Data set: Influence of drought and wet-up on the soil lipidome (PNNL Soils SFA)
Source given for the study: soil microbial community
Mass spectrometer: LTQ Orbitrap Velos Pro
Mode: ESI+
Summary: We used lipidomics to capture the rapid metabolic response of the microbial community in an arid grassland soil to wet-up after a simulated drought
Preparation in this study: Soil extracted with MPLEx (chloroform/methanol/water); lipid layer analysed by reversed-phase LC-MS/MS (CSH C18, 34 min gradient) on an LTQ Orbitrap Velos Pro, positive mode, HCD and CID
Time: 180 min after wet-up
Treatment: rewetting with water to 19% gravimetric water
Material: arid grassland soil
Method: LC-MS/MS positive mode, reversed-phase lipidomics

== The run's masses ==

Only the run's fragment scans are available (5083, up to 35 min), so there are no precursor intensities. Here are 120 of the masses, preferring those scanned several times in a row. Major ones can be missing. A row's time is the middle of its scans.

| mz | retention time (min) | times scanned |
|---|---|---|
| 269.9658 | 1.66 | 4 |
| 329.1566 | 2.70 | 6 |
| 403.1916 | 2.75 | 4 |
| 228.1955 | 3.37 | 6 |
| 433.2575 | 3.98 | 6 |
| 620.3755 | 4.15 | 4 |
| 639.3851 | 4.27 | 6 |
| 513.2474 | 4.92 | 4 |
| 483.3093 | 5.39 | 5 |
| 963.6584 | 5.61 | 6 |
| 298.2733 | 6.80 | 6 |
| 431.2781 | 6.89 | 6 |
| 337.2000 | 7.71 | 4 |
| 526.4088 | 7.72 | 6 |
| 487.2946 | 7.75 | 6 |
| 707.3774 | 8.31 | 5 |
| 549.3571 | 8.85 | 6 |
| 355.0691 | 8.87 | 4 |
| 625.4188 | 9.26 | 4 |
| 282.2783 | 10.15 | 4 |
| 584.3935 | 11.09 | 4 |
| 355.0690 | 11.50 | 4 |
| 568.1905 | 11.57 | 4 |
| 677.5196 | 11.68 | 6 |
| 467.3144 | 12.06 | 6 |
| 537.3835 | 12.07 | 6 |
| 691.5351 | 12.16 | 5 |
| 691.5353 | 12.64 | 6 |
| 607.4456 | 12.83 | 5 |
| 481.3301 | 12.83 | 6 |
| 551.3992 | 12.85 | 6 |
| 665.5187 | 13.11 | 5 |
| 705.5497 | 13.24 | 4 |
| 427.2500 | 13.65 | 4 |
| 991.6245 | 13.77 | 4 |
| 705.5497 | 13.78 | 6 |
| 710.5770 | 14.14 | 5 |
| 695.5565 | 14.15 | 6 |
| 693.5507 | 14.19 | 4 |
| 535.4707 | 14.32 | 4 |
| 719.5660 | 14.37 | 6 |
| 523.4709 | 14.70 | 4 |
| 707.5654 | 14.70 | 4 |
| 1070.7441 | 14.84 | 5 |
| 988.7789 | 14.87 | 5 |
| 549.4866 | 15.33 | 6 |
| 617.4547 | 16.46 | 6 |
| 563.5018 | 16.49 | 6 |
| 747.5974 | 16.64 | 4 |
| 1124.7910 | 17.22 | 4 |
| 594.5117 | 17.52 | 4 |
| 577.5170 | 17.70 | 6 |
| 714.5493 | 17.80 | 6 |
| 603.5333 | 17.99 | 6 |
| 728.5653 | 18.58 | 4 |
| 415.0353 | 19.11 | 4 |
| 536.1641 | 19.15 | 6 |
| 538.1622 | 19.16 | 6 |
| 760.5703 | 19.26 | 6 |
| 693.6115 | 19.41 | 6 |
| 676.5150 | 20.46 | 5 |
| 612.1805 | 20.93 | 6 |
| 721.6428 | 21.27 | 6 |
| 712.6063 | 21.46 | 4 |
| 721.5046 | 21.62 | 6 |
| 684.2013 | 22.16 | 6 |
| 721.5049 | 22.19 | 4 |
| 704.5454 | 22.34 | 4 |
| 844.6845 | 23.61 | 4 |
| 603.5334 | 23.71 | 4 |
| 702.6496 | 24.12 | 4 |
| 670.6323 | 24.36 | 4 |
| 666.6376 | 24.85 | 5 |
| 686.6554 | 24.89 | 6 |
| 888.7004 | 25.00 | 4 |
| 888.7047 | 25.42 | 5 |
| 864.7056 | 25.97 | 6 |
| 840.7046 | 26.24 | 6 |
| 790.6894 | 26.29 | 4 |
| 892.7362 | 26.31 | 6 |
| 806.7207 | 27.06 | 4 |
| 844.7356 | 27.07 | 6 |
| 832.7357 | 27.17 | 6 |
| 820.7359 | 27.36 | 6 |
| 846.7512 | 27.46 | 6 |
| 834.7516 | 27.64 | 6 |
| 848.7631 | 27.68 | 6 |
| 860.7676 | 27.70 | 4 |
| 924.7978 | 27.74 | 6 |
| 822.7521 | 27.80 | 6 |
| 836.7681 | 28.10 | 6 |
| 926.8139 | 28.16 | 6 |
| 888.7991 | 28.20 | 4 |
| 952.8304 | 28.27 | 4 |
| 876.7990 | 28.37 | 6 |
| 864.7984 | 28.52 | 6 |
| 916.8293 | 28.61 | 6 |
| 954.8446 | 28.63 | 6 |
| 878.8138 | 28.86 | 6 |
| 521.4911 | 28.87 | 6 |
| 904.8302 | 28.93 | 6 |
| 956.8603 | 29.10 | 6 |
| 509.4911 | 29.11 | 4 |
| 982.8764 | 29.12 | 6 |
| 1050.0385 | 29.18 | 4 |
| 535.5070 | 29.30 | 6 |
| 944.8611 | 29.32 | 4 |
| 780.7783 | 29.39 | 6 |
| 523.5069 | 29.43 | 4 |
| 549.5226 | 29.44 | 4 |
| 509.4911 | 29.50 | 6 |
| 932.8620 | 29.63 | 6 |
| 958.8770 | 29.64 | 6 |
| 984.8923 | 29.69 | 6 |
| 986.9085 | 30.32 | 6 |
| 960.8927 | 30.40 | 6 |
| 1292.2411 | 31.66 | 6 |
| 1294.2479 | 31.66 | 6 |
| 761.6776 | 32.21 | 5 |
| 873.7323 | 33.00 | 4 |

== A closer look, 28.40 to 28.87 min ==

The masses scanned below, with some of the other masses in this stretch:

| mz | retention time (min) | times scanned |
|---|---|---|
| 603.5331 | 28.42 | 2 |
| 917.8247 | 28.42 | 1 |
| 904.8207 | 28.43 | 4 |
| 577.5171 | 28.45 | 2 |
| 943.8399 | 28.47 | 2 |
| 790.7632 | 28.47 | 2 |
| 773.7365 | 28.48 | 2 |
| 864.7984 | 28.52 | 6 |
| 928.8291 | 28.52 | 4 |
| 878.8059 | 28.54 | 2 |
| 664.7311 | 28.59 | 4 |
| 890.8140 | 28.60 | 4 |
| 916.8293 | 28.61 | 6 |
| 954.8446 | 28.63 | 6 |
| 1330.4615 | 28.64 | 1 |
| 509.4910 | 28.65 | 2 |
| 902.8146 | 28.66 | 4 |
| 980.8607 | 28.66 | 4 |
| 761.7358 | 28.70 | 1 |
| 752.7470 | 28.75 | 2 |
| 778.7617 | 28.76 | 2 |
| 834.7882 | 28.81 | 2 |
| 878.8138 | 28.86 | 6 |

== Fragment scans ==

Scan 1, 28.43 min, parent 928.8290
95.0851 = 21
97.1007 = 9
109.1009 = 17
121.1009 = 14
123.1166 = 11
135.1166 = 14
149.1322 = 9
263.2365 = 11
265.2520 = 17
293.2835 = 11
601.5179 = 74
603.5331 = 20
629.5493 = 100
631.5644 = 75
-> triacylglycerol; TG 56:4; C59H106O6; [M+NH4]+. Sum composition; the individual chains are not resolved.
Peak formulas, by exact mass: 95.0851: C7H11+; 97.1007: C7H13+; 109.1009: C8H13+; 121.1009: C9H13+; 123.1166: C9H15+; 135.1166: C10H15+; 149.1322: C11H17+; 263.2365: C18H31O+; 265.2520: C18H33O+; 293.2835: C20H37O+; 601.5179: C39H69O4+; 603.5331: C39H71O4+; 629.5493: C41H73O4+; 631.5644: C41H75O4+

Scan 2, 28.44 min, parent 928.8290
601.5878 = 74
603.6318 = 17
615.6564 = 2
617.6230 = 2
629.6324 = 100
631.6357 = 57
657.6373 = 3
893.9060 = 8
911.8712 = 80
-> Ion formula probably C59H110NO6+.

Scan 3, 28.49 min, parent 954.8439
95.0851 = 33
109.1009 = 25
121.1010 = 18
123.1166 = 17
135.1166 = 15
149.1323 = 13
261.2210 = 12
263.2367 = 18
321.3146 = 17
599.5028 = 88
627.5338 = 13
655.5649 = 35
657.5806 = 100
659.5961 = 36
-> Lipid: TG 58:5 (C61H108O6, [M+NH4]+).
Peak formulas, by exact mass: 95.0851: C7H11+; 109.1009: C8H13+; 121.1010: C9H13+; 123.1166: C9H15+; 135.1166: C10H15+; 149.1323: C11H17+; 261.2210: C18H29O+; 263.2367: C18H31O+; 321.3146: C22H41O+; 599.5028: C39H67O4+; 627.5338: C41H71O4+; 655.5649: C43H75O4+; 657.5806: C43H77O4+; 659.5961: C43H79O4+

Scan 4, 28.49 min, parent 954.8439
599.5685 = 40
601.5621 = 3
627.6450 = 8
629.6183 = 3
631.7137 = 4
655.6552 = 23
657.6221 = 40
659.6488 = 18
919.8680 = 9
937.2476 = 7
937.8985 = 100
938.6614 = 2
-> Ion formula probably C61H112NO6+.

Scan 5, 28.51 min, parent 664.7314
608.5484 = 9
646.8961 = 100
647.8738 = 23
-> Reads as inorganic or metal-containing ion. Estimated probability 0.80.

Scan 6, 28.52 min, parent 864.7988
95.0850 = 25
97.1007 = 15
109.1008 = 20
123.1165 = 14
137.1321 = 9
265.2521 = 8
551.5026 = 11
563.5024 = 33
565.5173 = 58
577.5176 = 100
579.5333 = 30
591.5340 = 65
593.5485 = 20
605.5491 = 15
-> Lipid: TG 51:1 (C54H102O6, [M+NH4]+). Sum composition; the individual chains are not resolved.
Peak formulas, by exact mass: 95.0850: C7H11+; 97.1007: C7H13+; 109.1008: C8H13+; 123.1165: C9H15+; 137.1321: C10H17+; 265.2521: C18H33O+; 551.5026: C35H67O4+; 563.5024: C36H67O4+; 565.5173: C36H69O4+; 577.5176: C37H69O4+; 579.5333: C37H71O4+; 591.5340: C38H71O4+; 593.5485: C38H73O4+; 605.5491: C39H73O4+

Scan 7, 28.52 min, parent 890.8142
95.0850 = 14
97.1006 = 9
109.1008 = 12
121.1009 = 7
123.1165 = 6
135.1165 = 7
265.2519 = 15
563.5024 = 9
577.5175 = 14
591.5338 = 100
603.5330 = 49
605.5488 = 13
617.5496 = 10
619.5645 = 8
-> triacylglycerol; TG 53:2; C56H104O6; [M+NH4]+. Sum composition; the individual chains are not resolved.
Peak formulas, by exact mass: 95.0850: C7H11+; 97.1006: C7H13+; 109.1008: C8H13+; 121.1009: C9H13+; 123.1165: C9H15+; 135.1165: C10H15+; 265.2519: C18H33O+; 563.5024: C36H67O4+; 577.5175: C37H69O4+; 591.5338: C38H71O4+; 603.5330: C39H71O4+; 605.5488: C39H73O4+; 617.5496: C40H73O4+; 619.5645: C40H75O4+

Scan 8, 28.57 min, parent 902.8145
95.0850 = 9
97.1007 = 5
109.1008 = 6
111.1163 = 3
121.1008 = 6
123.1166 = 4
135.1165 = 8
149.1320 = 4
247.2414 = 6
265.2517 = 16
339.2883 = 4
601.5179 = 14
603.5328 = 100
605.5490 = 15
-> [M+NH4]+ of TG 54:3, C57H104O6 (rule-based lipid annotation). Only the total of carbons and double bonds is known.
Peak formulas, by exact mass: 95.0850: C7H11+; 97.1007: C7H13+; 109.1008: C8H13+; 121.1008: C9H13+; 135.1165: C10H15+; 149.1320: C11H17+; 247.2414: C18H31+; 265.2517: C18H33O+; 339.2883: C21H39O3+; 601.5179: C39H69O4+; 603.5328: C39H71O4+; 605.5490: C39H73O4+

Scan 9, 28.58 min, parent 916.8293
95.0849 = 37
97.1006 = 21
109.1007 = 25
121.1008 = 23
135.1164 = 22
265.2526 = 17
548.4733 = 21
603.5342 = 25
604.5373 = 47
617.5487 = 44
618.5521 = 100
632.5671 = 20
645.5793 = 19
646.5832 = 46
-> [M+NH4]+ of TG 55:3, C58H106O6 (rule-based lipid annotation).
Peak formulas, by exact mass: 95.0849: C7H11+; 97.1006: C7H13+; 109.1007: C8H13+; 121.1008: C9H13+; 135.1164: C10H15+; 265.2526: C18H33O+; 603.5342: C39H71O4+; 617.5487: C40H73O4+; 645.5793: C42H77O4+

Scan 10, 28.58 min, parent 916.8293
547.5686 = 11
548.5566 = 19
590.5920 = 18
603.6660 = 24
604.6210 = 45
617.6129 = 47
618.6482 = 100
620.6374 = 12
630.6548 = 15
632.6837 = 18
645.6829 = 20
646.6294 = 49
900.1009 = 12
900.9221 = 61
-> Ion formula probably C58H110NO6+.

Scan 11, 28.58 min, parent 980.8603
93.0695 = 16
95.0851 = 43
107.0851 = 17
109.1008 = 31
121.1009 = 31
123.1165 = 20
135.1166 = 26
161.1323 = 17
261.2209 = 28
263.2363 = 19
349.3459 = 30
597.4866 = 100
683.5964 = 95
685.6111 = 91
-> Level 3: TG 60:6 | C63H110O6 | [M+NH4]+. Sum composition; the individual chains are not resolved.
Peak formulas, by exact mass: 93.0695: C7H9+; 95.0851: C7H11+; 107.0851: C8H11+; 109.1008: C8H13+; 121.1009: C9H13+; 123.1165: C9H15+; 135.1166: C10H15+; 161.1323: C12H17+; 261.2209: C18H29O+; 263.2363: C18H31O+; 349.3459: C24H45O+; 597.4866: C39H65O4+; 683.5964: C45H79O4+; 685.6111: C45H81O4+

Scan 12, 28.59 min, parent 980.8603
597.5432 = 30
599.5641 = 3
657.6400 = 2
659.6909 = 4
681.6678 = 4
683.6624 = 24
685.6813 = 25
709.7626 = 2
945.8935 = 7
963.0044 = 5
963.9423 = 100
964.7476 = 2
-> Ion formula C63H114NO6+; adduct and structure open. A better scan would help confirm this. Some main peaks are unassigned, so the spectrum may be mixed.

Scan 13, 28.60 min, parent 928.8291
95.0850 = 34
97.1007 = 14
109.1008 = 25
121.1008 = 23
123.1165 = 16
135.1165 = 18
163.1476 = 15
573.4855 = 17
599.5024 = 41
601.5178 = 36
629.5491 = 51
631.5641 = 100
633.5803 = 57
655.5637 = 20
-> Level 3: TG 56:4 | C59H106O6 | [M+NH4]+. Sum composition; the individual chains are not resolved.
Peak formulas, by exact mass: 95.0850: C7H11+; 97.1007: C7H13+; 109.1008: C8H13+; 121.1008: C9H13+; 123.1165: C9H15+; 135.1165: C10H15+; 163.1476: C12H19+; 573.4855: C37H65O4+; 599.5024: C39H67O4+; 601.5178: C39H69O4+; 629.5491: C41H73O4+; 631.5641: C41H75O4+; 633.5803: C41H77O4+; 655.5637: C43H75O4+

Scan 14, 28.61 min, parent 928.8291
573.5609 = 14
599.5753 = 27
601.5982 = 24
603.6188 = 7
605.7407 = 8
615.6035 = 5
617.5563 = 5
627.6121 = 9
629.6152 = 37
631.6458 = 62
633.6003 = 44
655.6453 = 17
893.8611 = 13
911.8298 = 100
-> Ion formula C59H110NO6+; adduct and structure open.

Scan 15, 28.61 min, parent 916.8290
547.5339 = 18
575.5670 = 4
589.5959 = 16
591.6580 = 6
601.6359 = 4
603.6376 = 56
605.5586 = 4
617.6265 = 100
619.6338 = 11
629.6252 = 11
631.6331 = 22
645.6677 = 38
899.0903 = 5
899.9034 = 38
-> Ion formula C58H110NO6+; adduct and structure open. A better scan would help confirm this.

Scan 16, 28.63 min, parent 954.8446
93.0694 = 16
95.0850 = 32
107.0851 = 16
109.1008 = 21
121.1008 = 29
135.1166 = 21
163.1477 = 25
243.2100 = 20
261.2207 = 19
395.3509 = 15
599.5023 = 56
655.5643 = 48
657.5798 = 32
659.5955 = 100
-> Level 3: TG 58:5 | C61H108O6 | [M+NH4]+. Only the total of carbons and double bonds is known.
Peak formulas, by exact mass: 93.0694: C7H9+; 95.0850: C7H11+; 107.0851: C8H11+; 109.1008: C8H13+; 121.1008: C9H13+; 135.1166: C10H15+; 163.1477: C12H19+; 243.2100: C18H27+; 261.2207: C18H29O+; 395.3509: C25H47O3+; 599.5023: C39H67O4+; 655.5643: C43H75O4+; 657.5798: C43H77O4+; 659.5955: C43H79O4+

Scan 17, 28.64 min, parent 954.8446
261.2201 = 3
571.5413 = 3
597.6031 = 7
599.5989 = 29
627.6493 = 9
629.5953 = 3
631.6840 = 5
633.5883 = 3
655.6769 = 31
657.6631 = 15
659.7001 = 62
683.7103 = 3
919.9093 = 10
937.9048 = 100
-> Ion formula probably C61H112NO6+.

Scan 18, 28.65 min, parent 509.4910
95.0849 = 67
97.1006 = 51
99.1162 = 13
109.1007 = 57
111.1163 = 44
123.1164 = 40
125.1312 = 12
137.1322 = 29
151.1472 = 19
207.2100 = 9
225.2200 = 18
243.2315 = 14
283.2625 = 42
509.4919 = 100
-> Ion formula probably C33H65O3+. Estimated probability 0.66.
Peak formulas, by exact mass: 95.0849: C7H11+; 97.1006: C7H13+; 99.1162: C7H15+; 109.1007: C8H13+; 111.1163: C8H15+; 123.1164: C9H15+; 125.1312: C9H17+; 137.1322: C10H17+; 151.1472: C11H19+; 207.2100: C15H27+; 225.2200: C15H29O+; 243.2315: C15H31O2+; 283.2625: C18H35O2+; 509.4919: C33H65O3+ (precursor)

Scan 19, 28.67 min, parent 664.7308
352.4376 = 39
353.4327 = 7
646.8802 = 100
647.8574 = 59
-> Reads as inorganic or metal-containing ion. Estimated probability 0.80.

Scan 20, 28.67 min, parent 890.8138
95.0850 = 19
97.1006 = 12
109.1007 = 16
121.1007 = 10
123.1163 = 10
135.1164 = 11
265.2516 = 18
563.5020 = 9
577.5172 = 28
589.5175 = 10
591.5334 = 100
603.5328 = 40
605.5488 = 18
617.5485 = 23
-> Lipid: TG 53:2 (C56H104O6, [M+NH4]+). Only the total of carbons and double bonds is known.
Peak formulas, by exact mass: 95.0850: C7H11+; 97.1006: C7H13+; 109.1007: C8H13+; 121.1007: C9H13+; 123.1163: C9H15+; 135.1164: C10H15+; 265.2516: C18H33O+; 563.5020: C36H67O4+; 577.5172: C37H69O4+; 589.5175: C38H69O4+; 591.5334: C38H71O4+; 603.5328: C39H71O4+; 605.5488: C39H73O4+; 617.5485: C40H73O4+

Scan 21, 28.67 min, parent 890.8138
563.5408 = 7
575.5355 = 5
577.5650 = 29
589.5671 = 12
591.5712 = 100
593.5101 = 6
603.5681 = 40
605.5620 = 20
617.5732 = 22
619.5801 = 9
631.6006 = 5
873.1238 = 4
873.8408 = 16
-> Ion formula probably C56H108NO6+. A better scan would help confirm this. Estimated probability 0.90.
Peak formulas, by exact mass: 563.5408: C37H71O3+; 575.5355: C38H71O3+; 591.5712: C39H75O3+; 593.5101: C37H69O5+; 603.5681: C40H75O3+; 631.6006: C42H79O3+

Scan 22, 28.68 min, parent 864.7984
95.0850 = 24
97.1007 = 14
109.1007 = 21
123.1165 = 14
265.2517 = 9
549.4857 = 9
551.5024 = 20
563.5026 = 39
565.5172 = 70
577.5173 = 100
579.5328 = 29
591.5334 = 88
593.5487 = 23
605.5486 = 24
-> Level 3: TG 51:1 | C54H102O6 | [M+NH4]+. Sum composition; the individual chains are not resolved.
Peak formulas, by exact mass: 95.0850: C7H11+; 97.1007: C7H13+; 109.1007: C8H13+; 123.1165: C9H15+; 265.2517: C18H33O+; 549.4857: C35H65O4+; 551.5024: C35H67O4+; 563.5026: C36H67O4+; 565.5172: C36H69O4+; 577.5173: C37H69O4+; 579.5328: C37H71O4+; 591.5334: C38H71O4+; 593.5487: C38H73O4+; 605.5486: C39H73O4+

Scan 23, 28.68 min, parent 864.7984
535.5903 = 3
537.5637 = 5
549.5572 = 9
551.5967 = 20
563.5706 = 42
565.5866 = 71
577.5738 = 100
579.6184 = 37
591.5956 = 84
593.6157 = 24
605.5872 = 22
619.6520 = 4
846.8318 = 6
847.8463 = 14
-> Ion formula probably C54H106NO6+. A better scan would help confirm this.

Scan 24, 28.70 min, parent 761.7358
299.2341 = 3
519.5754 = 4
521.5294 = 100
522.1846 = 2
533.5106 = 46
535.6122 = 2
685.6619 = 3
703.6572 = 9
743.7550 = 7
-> Ion formula probably C50H97O4+.
Peak formulas, by exact mass: 521.5294: C35H69O2+; 703.6572: C46H87O4+ (loss of C4H10)

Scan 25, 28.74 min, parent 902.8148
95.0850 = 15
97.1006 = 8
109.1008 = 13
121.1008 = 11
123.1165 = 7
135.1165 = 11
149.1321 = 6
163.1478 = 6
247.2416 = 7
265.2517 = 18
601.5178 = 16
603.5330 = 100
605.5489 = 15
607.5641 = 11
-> triacylglycerol; TG 54:3; C57H104O6; [M+NH4]+. Sum composition; the individual chains are not resolved.
Peak formulas, by exact mass: 95.0850: C7H11+; 97.1006: C7H13+; 109.1008: C8H13+; 121.1008: C9H13+; 123.1165: C9H15+; 135.1165: C10H15+; 149.1321: C11H17+; 163.1478: C12H19+; 247.2416: C18H31+; 265.2517: C18H33O+; 601.5178: C39H69O4+; 603.5330: C39H71O4+; 605.5489: C39H73O4+; 607.5641: C39H75O4+

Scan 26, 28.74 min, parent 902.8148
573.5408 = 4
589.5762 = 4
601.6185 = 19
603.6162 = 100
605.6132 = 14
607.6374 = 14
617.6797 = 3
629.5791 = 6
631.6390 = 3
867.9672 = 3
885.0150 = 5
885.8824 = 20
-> Ion formula C57H108NO6+; adduct and structure open. A better scan would help confirm this.

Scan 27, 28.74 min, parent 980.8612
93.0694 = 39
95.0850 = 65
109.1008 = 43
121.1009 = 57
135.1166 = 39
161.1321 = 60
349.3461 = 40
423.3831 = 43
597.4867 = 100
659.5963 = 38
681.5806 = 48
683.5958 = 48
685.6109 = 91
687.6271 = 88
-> triacylglycerol; TG 60:6; C63H110O6; [M+NH4]+. Sum composition; the individual chains are not resolved.
Peak formulas, by exact mass: 93.0694: C7H9+; 95.0850: C7H11+; 109.1008: C8H13+; 121.1009: C9H13+; 135.1166: C10H15+; 161.1321: C12H17+; 349.3461: C24H45O+; 423.3831: C27H51O3+; 597.4867: C39H65O4+; 659.5963: C43H79O4+; 681.5806: C45H77O4+; 683.5958: C45H79O4+; 685.6109: C45H81O4+; 687.6271: C45H83O4+

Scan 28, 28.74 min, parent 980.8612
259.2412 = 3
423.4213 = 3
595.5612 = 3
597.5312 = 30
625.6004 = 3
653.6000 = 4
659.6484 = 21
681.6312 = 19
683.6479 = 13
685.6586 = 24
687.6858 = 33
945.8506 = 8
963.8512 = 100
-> Ion formula C63H114NO6+; adduct and structure open.

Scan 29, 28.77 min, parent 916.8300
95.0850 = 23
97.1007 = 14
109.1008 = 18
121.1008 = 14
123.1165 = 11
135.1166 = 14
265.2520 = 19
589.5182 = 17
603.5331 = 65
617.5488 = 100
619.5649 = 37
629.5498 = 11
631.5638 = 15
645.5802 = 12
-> [M+NH4]+ of TG 55:3, C58H106O6 (rule-based lipid annotation). Sum composition; the individual chains are not resolved.
Peak formulas, by exact mass: 95.0850: C7H11+; 97.1007: C7H13+; 109.1008: C8H13+; 121.1008: C9H13+; 123.1165: C9H15+; 135.1166: C10H15+; 265.2520: C18H33O+; 589.5182: C38H69O4+; 603.5331: C39H71O4+; 617.5488: C40H73O4+; 619.5649: C40H75O4+; 629.5498: C41H73O4+; 631.5638: C41H75O4+; 645.5802: C42H77O4+

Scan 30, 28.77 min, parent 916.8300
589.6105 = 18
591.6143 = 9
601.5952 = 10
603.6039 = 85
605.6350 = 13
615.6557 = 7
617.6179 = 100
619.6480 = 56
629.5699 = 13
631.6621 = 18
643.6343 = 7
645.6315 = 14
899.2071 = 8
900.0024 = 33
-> Ion formula probably C58H110NO6+.

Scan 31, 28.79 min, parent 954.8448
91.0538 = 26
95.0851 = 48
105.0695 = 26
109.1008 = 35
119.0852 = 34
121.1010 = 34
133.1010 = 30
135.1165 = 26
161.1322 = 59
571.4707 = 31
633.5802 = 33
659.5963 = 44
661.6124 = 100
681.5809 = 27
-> Lipid: TG 58:5 (C61H108O6, [M+NH4]+). Only the total of carbons and double bonds is known.
Peak formulas, by exact mass: 91.0538: C7H7+; 95.0851: C7H11+; 105.0695: C8H9+; 109.1008: C8H13+; 119.0852: C9H11+; 121.1010: C9H13+; 133.1010: C10H13+; 135.1165: C10H15+; 161.1322: C12H17+; 571.4707: C37H63O4+; 633.5802: C41H77O4+; 659.5963: C43H79O4+; 661.6124: C43H81O4+; 681.5809: C45H77O4+

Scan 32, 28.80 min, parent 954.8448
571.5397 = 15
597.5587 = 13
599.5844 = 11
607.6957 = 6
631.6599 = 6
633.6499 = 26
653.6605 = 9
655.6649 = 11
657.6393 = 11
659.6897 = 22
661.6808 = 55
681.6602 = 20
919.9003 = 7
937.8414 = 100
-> Ion formula probably C61H112NO6+. Estimated probability 0.83.
Peak formulas, by exact mass: 597.5587: C41H73O2+; 633.6499: C43H85O2+; 653.6605: C46H85O+; 657.6393: C41H85O5+; 661.6808: C45H89O2+; 937.8414: C61H111NO5+•

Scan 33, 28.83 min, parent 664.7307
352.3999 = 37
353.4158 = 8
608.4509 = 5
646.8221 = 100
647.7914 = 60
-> Reads as inorganic or metal-containing ion. A better scan would help confirm this. Estimated probability 0.78.

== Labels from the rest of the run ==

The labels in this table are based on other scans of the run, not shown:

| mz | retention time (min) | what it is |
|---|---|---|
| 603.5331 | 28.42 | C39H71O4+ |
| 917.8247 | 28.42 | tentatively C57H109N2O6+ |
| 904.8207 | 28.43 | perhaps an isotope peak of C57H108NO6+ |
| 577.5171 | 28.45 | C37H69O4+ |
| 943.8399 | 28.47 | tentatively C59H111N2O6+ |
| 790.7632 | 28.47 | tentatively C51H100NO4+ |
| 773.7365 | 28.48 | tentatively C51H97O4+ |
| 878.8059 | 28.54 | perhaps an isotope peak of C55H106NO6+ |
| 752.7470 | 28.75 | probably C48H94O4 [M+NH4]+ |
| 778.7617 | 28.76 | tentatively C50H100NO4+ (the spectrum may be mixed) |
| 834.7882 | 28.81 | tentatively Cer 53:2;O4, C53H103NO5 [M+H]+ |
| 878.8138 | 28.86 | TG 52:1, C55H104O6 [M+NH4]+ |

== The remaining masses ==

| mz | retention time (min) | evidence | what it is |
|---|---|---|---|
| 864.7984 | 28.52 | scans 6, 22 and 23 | TG 51:1, C54H102O6 [M+NH4]+ |
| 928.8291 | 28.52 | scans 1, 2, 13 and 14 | TG 56:4, C59H106O6 [M+NH4]+ |
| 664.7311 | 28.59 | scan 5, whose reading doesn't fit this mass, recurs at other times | not assigned (perhaps background, or a peak's tail) |
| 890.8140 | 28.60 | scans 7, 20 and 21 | TG 53:2, C56H104O6 [M+NH4]+ |
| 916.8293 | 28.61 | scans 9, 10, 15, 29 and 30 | TG 55:3, C58H106O6 [M+NH4]+ |
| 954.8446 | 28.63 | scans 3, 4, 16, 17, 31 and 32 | TG 58:5, C61H108O6 [M+NH4]+ |
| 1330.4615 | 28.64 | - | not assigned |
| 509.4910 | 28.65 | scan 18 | tentatively C33H65O3+ |
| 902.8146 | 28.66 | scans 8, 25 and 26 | TG 54:3, C57H104O6 [M+NH4]+ |
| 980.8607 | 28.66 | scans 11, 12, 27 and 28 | TG 60:6, C63H110O6 [M+NH4]+ |
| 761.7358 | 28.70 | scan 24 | tentatively C50H97O4+ |